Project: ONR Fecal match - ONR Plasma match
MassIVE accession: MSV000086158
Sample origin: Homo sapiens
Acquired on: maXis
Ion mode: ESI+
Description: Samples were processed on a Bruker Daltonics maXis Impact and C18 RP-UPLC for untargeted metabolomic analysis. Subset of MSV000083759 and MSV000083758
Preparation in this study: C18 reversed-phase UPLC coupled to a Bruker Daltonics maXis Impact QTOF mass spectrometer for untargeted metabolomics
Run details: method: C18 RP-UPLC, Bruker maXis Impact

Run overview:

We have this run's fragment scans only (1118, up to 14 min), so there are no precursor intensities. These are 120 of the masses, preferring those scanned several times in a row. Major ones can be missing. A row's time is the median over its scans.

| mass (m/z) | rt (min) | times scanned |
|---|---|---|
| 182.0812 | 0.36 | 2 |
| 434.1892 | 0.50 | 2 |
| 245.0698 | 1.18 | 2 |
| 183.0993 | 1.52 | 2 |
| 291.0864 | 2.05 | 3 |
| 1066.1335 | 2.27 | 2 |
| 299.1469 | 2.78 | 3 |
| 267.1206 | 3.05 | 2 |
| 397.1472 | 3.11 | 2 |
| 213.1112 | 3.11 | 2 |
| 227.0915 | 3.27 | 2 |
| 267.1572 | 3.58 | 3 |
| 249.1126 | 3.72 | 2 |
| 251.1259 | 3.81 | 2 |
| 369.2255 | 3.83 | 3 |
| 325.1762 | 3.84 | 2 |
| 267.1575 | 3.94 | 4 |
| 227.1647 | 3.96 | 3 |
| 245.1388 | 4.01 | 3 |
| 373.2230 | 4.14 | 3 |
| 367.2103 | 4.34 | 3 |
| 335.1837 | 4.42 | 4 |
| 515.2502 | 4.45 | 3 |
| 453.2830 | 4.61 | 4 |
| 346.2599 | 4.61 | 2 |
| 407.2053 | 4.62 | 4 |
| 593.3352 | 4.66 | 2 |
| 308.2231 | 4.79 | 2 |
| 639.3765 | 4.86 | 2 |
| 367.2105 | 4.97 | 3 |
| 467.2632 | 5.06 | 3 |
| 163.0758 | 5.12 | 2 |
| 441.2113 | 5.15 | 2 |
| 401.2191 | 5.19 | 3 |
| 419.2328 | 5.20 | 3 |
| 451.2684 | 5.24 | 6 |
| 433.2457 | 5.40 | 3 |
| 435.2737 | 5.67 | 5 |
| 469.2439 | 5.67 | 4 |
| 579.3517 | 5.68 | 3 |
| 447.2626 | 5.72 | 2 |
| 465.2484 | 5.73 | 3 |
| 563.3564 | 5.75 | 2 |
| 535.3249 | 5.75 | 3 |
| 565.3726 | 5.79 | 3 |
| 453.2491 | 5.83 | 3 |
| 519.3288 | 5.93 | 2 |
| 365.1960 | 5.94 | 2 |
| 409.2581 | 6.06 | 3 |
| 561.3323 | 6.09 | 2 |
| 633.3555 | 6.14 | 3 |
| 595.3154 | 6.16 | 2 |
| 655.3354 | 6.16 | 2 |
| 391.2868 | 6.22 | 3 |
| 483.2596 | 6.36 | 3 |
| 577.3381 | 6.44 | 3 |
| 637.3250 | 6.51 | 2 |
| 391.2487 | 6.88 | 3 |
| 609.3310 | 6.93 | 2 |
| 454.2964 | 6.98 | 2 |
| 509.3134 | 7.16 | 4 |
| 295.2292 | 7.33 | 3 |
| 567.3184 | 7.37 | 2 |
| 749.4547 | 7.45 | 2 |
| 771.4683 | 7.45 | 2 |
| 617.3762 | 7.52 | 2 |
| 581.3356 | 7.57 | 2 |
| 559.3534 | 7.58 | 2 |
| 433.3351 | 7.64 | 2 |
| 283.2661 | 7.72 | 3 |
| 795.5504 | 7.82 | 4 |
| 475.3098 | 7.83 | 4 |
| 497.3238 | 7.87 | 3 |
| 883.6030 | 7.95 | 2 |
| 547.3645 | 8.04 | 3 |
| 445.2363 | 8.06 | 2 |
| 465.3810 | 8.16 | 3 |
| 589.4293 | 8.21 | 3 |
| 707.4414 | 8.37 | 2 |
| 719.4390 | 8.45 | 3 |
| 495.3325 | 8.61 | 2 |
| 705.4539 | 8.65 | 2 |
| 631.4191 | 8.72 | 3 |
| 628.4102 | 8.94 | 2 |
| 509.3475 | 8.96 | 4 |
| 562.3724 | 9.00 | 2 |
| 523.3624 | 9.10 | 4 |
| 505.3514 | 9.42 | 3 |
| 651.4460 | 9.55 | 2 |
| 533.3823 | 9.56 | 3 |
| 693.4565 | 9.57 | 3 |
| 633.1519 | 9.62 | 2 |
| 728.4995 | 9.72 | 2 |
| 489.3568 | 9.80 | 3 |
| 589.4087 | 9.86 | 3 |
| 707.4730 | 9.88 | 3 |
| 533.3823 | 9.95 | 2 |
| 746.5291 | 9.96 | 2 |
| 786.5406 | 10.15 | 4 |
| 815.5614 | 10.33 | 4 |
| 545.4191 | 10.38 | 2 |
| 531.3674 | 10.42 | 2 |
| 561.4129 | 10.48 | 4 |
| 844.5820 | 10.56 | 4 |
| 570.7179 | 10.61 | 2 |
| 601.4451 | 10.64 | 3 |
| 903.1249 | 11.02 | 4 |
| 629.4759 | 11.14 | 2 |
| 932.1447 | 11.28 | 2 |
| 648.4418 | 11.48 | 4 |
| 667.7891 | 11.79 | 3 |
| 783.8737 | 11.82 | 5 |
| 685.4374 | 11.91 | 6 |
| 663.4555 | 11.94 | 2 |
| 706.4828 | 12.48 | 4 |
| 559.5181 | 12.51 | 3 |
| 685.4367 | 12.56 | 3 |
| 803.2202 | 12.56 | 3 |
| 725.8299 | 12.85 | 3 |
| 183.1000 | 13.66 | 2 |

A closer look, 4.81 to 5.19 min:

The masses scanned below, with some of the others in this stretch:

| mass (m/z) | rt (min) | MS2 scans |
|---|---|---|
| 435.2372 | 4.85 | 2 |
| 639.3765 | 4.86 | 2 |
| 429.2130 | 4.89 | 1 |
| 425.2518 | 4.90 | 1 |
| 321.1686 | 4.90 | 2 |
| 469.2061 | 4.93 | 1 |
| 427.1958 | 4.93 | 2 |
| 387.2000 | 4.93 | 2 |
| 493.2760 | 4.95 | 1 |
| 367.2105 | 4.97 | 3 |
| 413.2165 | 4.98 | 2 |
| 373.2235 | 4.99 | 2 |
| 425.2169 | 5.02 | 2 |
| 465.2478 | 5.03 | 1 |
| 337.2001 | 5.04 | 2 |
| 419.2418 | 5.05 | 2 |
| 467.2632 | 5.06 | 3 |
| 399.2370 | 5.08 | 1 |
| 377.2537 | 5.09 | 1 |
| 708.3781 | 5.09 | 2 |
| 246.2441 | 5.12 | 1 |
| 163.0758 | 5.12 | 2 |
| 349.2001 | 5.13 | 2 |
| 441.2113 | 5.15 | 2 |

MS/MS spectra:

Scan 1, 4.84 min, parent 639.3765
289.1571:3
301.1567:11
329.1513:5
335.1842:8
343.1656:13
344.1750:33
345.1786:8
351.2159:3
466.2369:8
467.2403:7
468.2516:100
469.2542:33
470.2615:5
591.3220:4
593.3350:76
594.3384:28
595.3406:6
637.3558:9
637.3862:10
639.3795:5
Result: Likely formula C35H50N4O7 ([M+H]+, ion C35H51N4O7+).
Peaks: 301.1567 C17H21N2O3+ | 329.1513 C18H21N2O4+ | 466.2369 C26H32N3O5+ | 468.2516 C26H34N3O5+ | 593.3350 C33H45N4O6+ (C2H6O lost) | 639.3795 C35H51N4O7+ (precursor)

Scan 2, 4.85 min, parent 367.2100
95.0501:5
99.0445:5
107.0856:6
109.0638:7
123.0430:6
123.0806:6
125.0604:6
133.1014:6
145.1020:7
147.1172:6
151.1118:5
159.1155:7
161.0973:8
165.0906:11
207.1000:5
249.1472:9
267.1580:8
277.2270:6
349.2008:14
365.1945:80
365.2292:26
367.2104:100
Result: Ion formula probably C18H32NaO6+. A better scan would help confirm this.

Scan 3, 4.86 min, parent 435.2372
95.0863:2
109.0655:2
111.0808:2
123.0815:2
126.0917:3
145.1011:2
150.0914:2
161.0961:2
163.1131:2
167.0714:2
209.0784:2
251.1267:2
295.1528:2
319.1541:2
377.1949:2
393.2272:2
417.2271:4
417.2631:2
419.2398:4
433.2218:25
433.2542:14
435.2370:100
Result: Ion formula probably C22H36NaO7+. A better scan would help confirm this.

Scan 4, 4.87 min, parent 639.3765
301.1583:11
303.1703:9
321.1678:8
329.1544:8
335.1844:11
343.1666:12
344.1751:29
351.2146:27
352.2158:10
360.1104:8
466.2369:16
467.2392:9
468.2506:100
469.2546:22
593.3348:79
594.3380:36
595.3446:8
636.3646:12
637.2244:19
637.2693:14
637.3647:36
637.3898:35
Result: Likely formula C35H50N4O7 ([M+H]+, ion C35H51N4O7+).
Peaks: 329.1544 C23H21O2+ | 343.1666 C19H23N2O4+ | 360.1104 C18H18NO7+ | 466.2369 C26H32N3O5+ | 468.2506 C26H34N3O5+ | 593.3348 C33H45N4O6+ (C2H6O lost) | 595.3446 C34H47N2O7+ (CH4N2 lost)

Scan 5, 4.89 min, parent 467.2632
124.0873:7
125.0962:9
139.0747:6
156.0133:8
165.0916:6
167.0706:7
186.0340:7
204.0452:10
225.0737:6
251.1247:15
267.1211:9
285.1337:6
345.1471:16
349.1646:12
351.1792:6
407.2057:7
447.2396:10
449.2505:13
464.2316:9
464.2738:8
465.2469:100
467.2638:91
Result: Ion formula probably C23H40NaO8+. A better scan would help confirm this.

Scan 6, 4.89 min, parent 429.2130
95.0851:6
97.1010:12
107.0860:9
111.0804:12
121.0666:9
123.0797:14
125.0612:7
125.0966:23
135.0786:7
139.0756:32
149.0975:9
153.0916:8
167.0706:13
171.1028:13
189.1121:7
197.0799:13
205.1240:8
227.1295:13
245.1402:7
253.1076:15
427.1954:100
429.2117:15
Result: Small ions: 125.0612 C7H9O2+, 107.0860 C8H11+, 97.1010 C7H13+. Tentative formulas, best first: C21H33O9+ 0.48; C19H34NaO9+ 0.16.

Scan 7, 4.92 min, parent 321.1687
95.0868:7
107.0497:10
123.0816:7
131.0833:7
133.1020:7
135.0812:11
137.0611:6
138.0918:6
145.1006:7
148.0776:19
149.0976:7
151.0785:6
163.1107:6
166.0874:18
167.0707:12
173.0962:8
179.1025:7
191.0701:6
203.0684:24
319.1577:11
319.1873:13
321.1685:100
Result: Small ions: 133.1020 C10H13+, 95.0868 C7H11+.

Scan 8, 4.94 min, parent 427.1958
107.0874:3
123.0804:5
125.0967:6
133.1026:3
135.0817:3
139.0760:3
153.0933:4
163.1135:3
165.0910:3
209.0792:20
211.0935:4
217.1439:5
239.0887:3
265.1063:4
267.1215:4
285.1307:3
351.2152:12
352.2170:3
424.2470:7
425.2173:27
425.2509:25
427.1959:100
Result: Small ions: 163.1135 C11H15O+, 133.1026 C10H13+, 107.0874 C8H11+.

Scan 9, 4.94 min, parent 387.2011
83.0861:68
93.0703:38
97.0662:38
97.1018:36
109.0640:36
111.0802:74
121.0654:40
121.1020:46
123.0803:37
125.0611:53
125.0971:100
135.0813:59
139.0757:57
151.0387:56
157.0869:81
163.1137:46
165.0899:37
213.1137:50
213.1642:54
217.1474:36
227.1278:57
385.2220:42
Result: Ion formula probably C19H31O8+. A better scan would help confirm this.
Peaks: 83.0861 C6H11+ | 93.0703 C7H9+ | 97.0662 C6H9O+ | 97.1018 C7H13+ | 109.0640 C7H9O+ | 111.0802 C7H11O+ | 121.0654 C8H9O+ | 121.1020 C9H13+ | 123.0803 C8H11O+ | 125.0611 C7H9O2+ | 135.0813 C9H11O+ | 139.0757 C8H11O2+ | 151.0387 C8H7O3+ | 157.0869 C8H13O3+ | 163.1137 C11H15O+ | 213.1137 C11H17O4+ | 213.1642 C16H21+ | 227.1278 C12H19O4+

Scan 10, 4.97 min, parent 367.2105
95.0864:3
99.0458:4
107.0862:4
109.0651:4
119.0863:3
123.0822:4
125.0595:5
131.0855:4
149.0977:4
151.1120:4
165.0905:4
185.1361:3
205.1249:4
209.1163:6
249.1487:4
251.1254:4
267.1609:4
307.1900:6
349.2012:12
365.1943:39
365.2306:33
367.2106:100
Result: Ion formula probably C18H32NaO6+. A better scan would help confirm this.

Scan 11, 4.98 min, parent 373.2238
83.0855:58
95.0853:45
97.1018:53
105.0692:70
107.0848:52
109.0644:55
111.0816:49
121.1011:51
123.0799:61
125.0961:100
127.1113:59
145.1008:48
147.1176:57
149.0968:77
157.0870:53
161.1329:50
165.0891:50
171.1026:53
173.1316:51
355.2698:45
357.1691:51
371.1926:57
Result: Ion formula probably C19H33O7+. A better scan would help confirm this.
Peaks: 83.0855 C6H11+ | 95.0853 C7H11+ | 97.1018 C7H13+ | 105.0692 C8H9+ | 107.0848 C8H11+ | 109.0644 C7H9O+ | 111.0816 C7H11O+ | 121.1011 C9H13+ | 123.0799 C8H11O+ | 127.1113 C8H15O+ | 145.1008 C11H13+ | 147.1176 C11H15+ | 149.0968 C10H13O+ | 157.0870 C8H13O3+ | 161.1329 C12H17+ | 171.1026 C9H15O3+

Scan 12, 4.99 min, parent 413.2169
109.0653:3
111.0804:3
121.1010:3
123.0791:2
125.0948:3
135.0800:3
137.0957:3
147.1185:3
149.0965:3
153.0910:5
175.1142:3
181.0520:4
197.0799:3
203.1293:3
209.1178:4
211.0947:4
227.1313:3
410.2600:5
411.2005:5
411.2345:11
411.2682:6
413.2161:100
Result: Small ions: 147.1185 C11H15+.

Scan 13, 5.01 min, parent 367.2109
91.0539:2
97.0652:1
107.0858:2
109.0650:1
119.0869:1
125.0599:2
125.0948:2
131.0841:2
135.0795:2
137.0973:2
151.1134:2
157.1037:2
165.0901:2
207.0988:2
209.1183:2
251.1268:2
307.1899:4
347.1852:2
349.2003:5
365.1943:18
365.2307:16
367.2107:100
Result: Ion formula probably C18H32NaO6+. A better scan would help confirm this.

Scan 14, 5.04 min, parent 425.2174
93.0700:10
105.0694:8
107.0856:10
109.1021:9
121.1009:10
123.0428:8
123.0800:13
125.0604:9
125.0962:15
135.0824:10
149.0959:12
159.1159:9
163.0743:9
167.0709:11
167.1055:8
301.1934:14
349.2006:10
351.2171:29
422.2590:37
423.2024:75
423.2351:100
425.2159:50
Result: Mass differences fit C2H2O3 to 351.2171. Small ions: 109.1021 C8H13+.

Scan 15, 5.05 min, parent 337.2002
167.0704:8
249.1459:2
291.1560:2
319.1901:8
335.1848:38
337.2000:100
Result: Likely formula C17H30O5 ([M+Na]+, ion C17H30NaO5+).

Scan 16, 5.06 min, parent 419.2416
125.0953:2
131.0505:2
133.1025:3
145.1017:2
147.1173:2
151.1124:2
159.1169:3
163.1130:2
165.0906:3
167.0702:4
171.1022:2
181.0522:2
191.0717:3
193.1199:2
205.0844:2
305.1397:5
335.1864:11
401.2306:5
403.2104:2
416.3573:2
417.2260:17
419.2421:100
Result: Mass differences fit H2O to 401.2306. Tentative formulas, best first: C19H35N2O8+ 0.52. Top candidate: [M+H]+ of C19H34N2O8. If C19H35N2O8+: fragment formulas: 403.2104 C18H31N2O8+, 401.2306 C19H33N2O7+, 305.1397 C17H21O5+, 205.0844 C7H13N2O5+, 193.1199 C7H17N2O4+, 191.0717 C11H11O3+, 171.1022 C9H15O3+, 167.0702 C9H11O3+, 165.0906 C10H13O2+, 163.1130 C11H15O+, 159.1169 C12H15+, 151.1124 C10H15O+, 147.1173 C11H15+, 145.1017 C11H13+, 133.1025 C10H13+, 131.0505 C9H7O+.

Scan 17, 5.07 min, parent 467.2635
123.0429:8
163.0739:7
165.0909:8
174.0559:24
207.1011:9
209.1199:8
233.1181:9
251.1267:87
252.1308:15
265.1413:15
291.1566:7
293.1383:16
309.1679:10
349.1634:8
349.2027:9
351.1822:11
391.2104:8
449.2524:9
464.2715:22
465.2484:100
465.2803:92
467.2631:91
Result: Likely formula C23H40O8 ([M+Na]+, ion C23H40NaO8+).

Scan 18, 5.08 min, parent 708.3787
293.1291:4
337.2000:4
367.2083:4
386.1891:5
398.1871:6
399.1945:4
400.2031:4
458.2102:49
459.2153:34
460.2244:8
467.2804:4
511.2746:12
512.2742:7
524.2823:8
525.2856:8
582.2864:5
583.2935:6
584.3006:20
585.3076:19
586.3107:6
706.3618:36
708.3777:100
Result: Tentative formulas, best first: C40H54NO10+ 0.15.

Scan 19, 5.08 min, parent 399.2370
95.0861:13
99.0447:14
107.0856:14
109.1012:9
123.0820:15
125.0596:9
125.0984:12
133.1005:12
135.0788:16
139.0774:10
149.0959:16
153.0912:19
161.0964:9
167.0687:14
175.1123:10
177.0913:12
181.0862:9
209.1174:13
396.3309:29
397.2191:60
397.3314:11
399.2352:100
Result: Small ions: 139.0774 C8H11O2+, 123.0820 C8H11O+, 95.0861 C7H11+.

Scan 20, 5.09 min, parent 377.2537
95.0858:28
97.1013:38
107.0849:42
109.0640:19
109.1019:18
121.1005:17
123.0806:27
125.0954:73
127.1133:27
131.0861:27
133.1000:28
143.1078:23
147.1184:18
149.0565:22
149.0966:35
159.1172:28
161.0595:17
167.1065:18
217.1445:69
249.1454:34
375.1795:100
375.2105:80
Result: Small ions: 147.1184 C11H15+, 131.0861 C10H11+, 127.1133 C8H15O+, 109.1019 C8H13+, 97.1013 C7H13+.

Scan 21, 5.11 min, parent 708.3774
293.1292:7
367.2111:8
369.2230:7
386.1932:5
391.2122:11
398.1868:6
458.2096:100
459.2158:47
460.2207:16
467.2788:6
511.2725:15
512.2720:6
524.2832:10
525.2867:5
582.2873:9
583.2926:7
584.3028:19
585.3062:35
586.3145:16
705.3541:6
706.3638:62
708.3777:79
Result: Tentative formulas, best first: C40H54NO10+ 0.15.

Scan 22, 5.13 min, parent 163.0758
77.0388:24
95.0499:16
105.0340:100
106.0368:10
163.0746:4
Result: Composition C10H11O2+; not identified further.
Peaks: 77.0388 C6H5+ (C4H6O2 lost) | 95.0499 C6H7O+ (C4H4O lost) | 105.0340 C7H5O+ (C3H6O lost) | 163.0746 C10H11O2+ (precursor)

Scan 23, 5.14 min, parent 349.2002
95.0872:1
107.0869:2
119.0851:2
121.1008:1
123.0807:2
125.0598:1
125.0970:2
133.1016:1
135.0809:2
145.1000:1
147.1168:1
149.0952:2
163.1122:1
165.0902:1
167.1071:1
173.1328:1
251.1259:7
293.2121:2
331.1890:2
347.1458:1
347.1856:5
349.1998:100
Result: Ion formula probably C20H29O5+. A better scan would help confirm this.
Peaks: 95.0872 C7H11+ | 107.0869 C8H11+ | 119.0851 C9H11+ | 121.1008 C9H13+ | 123.0807 C8H11O+ | 125.0598 C7H9O2+ | 133.1016 C10H13+ | 135.0809 C9H11O+ | 147.1168 C11H15+ | 163.1122 C11H15O+ | 165.0902 C10H13O2+ | 167.1071 C10H15O2+ | 173.1328 C13H17+ | 293.2121 C18H29O3+ (C2O2 lost) | 331.1890 C20H27O4+ (H2O lost) | 349.1998 C20H29O5+ (precursor)

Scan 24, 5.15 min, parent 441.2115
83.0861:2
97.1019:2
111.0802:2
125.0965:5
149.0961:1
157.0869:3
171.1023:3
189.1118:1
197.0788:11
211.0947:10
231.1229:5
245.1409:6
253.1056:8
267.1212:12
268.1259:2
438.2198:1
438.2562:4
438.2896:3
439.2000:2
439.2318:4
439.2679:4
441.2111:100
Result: Ion formula probably C20H34NaO9+.
Peaks: 83.0861 C6H11+ | 97.1019 C7H13+ | 111.0802 C7H11O+ | 149.0961 C10H13O+ | 157.0869 C8H13O3+ | 171.1023 C9H15O3+ | 189.1118 C9H17O4+ | 197.0788 C8H14NaO4+ | 211.0947 C9H16NaO4+ | 245.1409 C12H21O5+ | 253.1056 C11H18NaO5+ | 267.1212 C12H20NaO5+ | 441.2111 C20H34NaO9+ (precursor)

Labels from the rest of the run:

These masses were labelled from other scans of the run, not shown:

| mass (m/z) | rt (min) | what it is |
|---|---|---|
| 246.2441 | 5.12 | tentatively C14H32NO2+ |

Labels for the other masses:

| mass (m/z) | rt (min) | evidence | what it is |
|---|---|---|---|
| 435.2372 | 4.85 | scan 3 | tentatively C22H36NaO7+ |
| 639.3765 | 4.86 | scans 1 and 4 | probably C35H50N4O7 [M+H]+ |
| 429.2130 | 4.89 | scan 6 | unknown |
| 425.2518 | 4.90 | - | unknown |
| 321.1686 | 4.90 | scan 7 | unknown |
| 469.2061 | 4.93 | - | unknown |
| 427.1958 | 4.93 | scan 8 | unknown |
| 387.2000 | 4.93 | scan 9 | tentatively C19H31O8+ |
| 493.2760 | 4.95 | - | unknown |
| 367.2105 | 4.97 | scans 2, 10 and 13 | tentatively C18H32NaO6+ |
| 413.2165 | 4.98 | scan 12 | unknown |
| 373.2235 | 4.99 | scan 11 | tentatively C19H33O7+ |
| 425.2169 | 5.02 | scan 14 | unknown |
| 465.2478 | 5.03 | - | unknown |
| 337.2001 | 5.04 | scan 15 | probably C17H30O5 [M+Na]+ |
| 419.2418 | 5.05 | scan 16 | unknown |
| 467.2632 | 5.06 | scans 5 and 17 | probably C23H40O8 [M+Na]+ |
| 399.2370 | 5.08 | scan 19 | unknown |
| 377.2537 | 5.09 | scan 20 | unknown |
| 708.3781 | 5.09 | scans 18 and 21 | unknown |
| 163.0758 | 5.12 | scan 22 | C10H11O2+ |
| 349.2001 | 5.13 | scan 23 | tentatively C20H29O5+ |
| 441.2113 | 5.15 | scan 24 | tentatively C20H34NaO9+ |